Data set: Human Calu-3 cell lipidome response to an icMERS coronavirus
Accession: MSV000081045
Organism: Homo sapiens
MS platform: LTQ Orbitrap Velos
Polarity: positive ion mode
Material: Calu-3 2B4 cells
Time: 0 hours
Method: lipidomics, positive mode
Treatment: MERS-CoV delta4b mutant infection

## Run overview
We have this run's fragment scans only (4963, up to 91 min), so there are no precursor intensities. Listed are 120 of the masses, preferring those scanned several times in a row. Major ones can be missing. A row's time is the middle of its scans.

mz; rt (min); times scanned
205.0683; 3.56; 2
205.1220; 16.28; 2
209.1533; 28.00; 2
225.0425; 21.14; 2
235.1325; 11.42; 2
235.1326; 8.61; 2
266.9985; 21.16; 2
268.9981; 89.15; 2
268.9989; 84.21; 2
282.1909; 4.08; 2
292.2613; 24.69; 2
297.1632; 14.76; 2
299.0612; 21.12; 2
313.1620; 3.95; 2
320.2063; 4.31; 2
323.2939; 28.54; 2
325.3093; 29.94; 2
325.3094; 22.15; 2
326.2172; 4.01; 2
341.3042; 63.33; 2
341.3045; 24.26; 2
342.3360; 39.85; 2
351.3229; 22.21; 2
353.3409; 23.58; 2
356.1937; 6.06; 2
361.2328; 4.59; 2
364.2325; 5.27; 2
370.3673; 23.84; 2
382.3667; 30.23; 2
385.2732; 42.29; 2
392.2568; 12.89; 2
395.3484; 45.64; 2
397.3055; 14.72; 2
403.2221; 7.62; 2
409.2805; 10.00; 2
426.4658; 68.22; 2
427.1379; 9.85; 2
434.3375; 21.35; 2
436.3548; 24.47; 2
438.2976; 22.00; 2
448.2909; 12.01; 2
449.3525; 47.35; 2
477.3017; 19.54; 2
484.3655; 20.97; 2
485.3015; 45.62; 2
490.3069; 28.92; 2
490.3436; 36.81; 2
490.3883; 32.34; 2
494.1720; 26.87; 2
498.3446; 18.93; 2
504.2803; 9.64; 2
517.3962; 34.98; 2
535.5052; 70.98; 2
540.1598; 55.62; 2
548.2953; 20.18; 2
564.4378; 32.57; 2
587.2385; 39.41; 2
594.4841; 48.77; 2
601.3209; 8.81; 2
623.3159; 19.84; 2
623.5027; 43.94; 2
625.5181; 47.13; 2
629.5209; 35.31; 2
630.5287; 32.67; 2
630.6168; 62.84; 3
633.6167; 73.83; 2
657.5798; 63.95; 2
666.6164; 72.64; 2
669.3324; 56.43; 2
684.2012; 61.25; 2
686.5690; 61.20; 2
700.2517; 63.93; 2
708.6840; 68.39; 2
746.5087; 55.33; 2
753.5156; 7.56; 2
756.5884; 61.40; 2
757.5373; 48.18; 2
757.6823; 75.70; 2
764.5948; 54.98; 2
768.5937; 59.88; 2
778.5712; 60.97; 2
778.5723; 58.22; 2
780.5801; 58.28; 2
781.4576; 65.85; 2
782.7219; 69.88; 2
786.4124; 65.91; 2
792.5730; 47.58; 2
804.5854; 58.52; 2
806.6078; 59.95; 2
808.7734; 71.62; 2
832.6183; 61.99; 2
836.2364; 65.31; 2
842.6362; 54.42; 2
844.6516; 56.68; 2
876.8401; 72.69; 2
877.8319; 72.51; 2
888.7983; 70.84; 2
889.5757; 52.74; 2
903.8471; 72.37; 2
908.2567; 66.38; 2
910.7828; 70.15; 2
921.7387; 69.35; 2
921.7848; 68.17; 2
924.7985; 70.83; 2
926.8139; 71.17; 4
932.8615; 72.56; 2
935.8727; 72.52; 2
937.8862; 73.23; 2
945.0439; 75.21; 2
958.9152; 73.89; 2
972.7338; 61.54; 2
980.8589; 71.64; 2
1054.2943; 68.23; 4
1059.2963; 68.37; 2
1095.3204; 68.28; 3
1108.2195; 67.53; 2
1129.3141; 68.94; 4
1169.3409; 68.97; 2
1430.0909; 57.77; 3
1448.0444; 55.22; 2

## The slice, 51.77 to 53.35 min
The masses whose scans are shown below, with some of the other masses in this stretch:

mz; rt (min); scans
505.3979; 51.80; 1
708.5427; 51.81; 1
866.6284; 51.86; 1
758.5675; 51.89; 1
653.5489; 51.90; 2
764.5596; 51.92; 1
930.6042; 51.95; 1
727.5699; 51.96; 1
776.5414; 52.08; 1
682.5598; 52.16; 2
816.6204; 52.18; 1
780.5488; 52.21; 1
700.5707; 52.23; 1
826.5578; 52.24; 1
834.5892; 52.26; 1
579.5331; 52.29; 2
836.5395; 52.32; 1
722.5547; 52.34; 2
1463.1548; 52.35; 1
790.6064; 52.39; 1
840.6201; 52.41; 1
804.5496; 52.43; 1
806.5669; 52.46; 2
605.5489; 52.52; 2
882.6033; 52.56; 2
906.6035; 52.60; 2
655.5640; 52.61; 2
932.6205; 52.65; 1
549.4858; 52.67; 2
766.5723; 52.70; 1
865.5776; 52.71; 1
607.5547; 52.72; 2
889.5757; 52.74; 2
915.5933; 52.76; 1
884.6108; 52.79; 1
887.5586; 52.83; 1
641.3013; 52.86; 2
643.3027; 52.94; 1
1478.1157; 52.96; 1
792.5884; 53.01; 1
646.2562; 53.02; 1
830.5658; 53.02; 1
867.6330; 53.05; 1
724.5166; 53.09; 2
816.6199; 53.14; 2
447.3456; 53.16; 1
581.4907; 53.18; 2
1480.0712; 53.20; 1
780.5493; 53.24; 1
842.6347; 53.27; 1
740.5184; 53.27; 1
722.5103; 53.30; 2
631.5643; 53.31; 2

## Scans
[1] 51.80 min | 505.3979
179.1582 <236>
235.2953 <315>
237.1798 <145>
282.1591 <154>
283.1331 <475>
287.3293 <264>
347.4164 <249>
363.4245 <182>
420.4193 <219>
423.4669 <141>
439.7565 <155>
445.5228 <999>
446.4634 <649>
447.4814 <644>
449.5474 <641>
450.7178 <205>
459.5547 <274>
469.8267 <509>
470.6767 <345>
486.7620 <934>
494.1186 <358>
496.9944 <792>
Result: Likely siloxane background ion. This scan alone may not settle the call. Estimated probability 0.93.

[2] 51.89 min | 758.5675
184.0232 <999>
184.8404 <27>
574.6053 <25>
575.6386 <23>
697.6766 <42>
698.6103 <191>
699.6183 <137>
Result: Ion formula C42H81NO8P+; adduct and structure open. This scan alone may not settle the call.

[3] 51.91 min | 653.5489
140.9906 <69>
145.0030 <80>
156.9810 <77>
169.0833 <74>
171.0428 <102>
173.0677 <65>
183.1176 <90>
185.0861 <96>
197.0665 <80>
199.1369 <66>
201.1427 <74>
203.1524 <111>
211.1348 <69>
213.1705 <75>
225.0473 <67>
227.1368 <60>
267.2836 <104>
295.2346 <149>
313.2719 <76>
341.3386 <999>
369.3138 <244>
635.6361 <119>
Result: Ion formula C43H73O4+; adduct and structure open. This scan alone may not settle the call.

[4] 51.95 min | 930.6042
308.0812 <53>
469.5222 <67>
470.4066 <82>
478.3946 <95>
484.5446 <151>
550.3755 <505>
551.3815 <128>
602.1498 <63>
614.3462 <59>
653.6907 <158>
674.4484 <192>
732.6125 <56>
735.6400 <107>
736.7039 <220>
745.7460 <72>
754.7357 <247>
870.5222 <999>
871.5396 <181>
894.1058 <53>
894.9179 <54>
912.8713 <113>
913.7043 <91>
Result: Tentative composition C49H89NO13P+. Estimated probability 0.56.
Peak formulas, by exact mass: 550.3755 = C31H52NO7+; 614.3462 = C31H53NO9P+; 732.6125 = C45H82NO6+ (C4H7O7P lost); 735.6400 = C46H88O4P+ (C3HNO9 lost); 870.5222 = C46H79O13P+•

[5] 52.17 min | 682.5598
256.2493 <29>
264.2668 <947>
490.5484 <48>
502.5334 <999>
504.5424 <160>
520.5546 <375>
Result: Probably HexCer 34:1;O2, C40H77NO8, as [M+H-H2O]+.

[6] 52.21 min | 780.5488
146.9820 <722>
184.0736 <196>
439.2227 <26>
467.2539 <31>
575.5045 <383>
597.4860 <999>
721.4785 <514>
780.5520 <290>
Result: Ion C42H80NNaO8P+, likely [M+Na]+ of C42H80NO8P; structure open. Estimated probability 0.83.
Peak formulas, by exact mass: 146.9820 = C2H5NaO4P+; 721.4785 = C39H71NaO8P+ (C3H9N lost); 780.5520 = C42H80NNaO8P+ (precursor)

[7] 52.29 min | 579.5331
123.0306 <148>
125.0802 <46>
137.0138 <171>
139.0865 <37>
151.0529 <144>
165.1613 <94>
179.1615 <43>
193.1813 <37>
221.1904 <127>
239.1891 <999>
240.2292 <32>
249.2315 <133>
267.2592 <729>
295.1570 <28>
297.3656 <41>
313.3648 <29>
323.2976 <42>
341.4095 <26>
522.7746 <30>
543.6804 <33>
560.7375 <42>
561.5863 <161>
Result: Ion formula C37H71O4+; adduct and structure open. This scan alone may not settle the call. Much of the strong signal is not assigned to this ion.

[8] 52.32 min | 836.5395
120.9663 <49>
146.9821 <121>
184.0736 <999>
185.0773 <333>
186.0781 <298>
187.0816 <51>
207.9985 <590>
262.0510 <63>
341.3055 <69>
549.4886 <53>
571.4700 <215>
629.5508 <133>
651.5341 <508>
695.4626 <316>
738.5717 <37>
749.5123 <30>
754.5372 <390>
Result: Probably PS 40:6, C46H78NO10P, as [M+H]+. Estimated probability 0.74.
Peak formulas, by exact mass: 184.0736 = C5H15NO4P+; 341.3055 = C21H41O3+; 549.4886 = C35H65O4+; 629.5508 = C41H73O4+; 695.4626 = C39H68O8P+ (C7H11NO2 lost); 754.5372 = C42H77NO8P+ (C4H2O2 lost)

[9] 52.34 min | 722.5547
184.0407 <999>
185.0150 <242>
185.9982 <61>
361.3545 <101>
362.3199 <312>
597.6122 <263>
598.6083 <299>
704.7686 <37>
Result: Tentative composition C40H77NNaO8+. Another ion of the same compound would help confirm this.

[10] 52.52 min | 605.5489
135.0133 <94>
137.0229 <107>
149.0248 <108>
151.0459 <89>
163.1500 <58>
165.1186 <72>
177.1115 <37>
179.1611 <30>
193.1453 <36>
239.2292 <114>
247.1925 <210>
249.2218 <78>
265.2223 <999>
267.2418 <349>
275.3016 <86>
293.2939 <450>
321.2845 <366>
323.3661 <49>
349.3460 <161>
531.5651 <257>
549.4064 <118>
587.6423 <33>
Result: Tentative composition C39H73O4+. Much of the strong signal is not assigned to this ion.

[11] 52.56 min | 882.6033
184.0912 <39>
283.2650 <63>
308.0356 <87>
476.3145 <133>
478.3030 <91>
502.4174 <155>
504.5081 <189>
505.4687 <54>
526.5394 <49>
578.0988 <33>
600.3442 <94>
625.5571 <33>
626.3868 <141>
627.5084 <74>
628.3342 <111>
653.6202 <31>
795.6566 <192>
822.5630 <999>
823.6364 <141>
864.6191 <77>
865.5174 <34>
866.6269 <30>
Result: Tentatively the lipid PI 36:1 (C45H85O13P, [M+NH4]+). Another ion of the same compound would help confirm this. Estimated probability 0.63.
Peak formulas, by exact mass: 478.3030 = C23H44NO9+

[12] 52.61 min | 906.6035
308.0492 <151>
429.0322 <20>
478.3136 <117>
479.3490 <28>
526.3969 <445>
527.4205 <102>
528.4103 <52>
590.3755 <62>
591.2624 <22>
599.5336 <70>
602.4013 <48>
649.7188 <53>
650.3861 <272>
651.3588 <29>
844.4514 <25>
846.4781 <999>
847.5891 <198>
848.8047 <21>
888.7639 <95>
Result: Tentative composition C47H89NO13P+. This scan alone may not settle the call.

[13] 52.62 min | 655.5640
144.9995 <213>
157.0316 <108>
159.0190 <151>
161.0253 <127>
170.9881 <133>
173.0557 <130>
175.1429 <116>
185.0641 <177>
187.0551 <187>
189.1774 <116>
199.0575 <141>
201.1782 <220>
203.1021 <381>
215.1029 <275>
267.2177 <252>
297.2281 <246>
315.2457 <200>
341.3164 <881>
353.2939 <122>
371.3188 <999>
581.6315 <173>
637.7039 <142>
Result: Ion formula C43H75O4+; adduct and structure open. This scan alone may not settle the call. Much of the strong signal is not assigned to this ion.

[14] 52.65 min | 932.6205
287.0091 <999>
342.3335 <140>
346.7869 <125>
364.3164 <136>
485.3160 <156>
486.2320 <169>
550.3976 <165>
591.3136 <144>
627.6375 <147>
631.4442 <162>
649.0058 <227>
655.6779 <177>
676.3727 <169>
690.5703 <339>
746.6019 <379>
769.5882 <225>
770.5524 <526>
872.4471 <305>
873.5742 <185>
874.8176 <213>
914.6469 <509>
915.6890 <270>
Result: Tentative composition C49H91NO13P+. This scan alone may not settle the call.

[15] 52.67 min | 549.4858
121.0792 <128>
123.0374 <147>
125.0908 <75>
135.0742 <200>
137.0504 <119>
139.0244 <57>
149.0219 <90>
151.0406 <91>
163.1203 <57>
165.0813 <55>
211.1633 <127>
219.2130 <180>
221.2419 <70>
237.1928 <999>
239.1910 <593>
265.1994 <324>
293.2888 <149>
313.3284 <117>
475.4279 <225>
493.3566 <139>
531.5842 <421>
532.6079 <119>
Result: Ion formula C35H65O4+; adduct and structure open. This scan alone may not settle the call. Much of the strong signal is not assigned to this ion.

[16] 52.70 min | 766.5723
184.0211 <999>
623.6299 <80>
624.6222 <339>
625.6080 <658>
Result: Tentative composition C44H81NO7P+. This scan alone may not settle the call. Much of the strong signal is not assigned to this ion.

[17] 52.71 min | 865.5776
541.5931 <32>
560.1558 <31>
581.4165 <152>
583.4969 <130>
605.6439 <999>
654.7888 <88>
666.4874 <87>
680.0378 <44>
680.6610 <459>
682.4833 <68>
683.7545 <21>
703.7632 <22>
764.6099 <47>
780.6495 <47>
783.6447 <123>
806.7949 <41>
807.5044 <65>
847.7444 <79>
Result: Tentative composition C45H86O13P+. Another ion of the same compound would help confirm this. Much of the strong signal is not assigned to this ion.

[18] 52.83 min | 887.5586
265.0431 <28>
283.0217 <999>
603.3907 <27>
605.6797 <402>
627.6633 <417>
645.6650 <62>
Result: Ion C45H85NaO13P+, likely [M+Na]+ of C45H85O13P; structure open. Estimated probability 0.72.

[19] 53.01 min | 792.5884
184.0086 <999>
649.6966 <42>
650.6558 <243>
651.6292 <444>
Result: Tentative composition C46H83NO7P+. This scan alone may not settle the call.

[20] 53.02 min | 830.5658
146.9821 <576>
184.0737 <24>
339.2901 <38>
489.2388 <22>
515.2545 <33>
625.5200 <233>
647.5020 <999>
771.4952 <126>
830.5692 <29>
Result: Ion C46H82NNaO8P+, likely [M+Na]+ of C46H82NO8P; structure open. Estimated probability 0.78.
Peak formulas, by exact mass: 146.9821 = C2H5NaO4P+; 771.4952 = C43H73NaO8P+ (C3H9N lost); 830.5692 = C46H82NNaO8P+ (precursor)

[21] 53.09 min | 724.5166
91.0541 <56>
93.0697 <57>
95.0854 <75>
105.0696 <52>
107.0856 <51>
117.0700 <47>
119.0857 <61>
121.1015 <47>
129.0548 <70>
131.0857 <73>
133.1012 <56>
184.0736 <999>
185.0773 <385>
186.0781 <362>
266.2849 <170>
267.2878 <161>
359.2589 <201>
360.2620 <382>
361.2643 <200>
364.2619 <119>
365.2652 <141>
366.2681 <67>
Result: Tentative composition C41H73NO7P+. Estimated probability 0.86. Likely class: Glycerophospholipids. What was isolated is the M+2 isotope of that ion.

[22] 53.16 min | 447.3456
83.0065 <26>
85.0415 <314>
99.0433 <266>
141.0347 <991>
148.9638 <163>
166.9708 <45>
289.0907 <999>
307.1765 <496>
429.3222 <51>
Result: Tentative composition C28H47O4+. This scan alone may not settle the call. Much of the strong signal is not assigned to this ion.

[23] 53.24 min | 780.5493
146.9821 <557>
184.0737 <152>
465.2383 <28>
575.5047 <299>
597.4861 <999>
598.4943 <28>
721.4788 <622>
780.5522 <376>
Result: Ion C42H80NNaO8P+, likely [M+Na]+ of C42H80NO8P; structure open. Estimated probability 0.83. Likely class: Glycerophospholipids.
Peak formulas, by exact mass: 146.9821 = C2H5NaO4P+; 575.5047 = C37H67O4+; 721.4788 = C39H71NaO8P+ (C3H9N lost); 780.5522 = C42H80NNaO8P+ (precursor)

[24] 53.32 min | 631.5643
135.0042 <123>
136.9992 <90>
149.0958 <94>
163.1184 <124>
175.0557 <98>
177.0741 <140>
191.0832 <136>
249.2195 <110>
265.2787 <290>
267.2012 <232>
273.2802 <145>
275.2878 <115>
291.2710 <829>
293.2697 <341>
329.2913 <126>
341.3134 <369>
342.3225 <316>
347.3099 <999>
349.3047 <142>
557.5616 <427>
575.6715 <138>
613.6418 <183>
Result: Tentative composition C41H75O4+. Much of the strong signal is not assigned to this ion.

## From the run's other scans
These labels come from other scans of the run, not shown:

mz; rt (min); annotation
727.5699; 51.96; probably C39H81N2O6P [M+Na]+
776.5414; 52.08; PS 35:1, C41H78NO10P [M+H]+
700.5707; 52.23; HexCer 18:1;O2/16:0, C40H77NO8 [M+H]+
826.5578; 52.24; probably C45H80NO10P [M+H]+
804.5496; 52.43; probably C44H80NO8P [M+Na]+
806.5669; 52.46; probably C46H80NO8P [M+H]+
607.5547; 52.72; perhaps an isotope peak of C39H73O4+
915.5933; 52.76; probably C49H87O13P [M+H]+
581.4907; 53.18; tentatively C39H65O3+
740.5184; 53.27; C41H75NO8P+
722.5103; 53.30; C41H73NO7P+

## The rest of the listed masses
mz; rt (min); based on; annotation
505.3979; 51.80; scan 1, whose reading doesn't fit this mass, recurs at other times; unassigned (perhaps background, or a peak's tail)
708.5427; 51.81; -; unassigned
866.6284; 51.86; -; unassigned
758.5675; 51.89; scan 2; probably C42H81NO8P+
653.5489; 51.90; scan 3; probably C43H73O4+
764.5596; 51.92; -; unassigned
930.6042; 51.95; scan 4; tentatively C49H89NO13P+
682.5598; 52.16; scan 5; likely HexCer 34:1;O2, C40H77NO8 [M+H-H2O]+
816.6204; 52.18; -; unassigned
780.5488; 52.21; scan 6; probably C42H80NO8P [M+Na]+
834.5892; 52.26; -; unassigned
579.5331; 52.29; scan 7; probably C37H71O4+ (the spectrum may be mixed)
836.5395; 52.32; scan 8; likely PS 40:6, C46H78NO10P [M+H]+
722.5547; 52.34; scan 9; tentatively C40H77NNaO8+
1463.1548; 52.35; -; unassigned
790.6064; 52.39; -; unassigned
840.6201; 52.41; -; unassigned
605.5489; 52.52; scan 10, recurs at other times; tentatively C39H73O4+ (the spectrum may be mixed) (perhaps background, or a peak's tail)
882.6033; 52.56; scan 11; tentatively PI 36:1, C45H85O13P [M+NH4]+
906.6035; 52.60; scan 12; tentatively C47H89NO13P+
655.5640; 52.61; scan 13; probably C43H75O4+ (the spectrum may be mixed)
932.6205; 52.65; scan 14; tentatively C49H91NO13P+
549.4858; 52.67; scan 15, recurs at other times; probably C35H65O4+ (the spectrum may be mixed) (perhaps background, or a peak's tail)
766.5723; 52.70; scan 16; tentatively C44H81NO7P+ (the spectrum may be mixed)
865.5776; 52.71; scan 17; tentatively C45H86O13P+ (the spectrum may be mixed)
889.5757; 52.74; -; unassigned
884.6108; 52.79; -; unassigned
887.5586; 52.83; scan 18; probably C45H85O13P [M+Na]+
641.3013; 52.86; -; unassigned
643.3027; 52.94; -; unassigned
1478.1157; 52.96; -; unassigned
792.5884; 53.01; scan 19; tentatively C46H83NO7P+
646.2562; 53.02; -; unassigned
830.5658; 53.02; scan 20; probably C46H82NO8P [M+Na]+
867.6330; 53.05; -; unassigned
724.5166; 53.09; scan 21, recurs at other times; perhaps an isotope peak of C41H73NO7P+ (perhaps background, or a peak's tail)
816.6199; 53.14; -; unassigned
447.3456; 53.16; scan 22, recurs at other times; tentatively C28H47O4+ (the spectrum may be mixed) (perhaps background, or a peak's tail)
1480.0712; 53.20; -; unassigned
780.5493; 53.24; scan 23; probably C42H80NO8P [M+Na]+
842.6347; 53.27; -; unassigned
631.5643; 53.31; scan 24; tentatively C41H75O4+ (the spectrum may be mixed)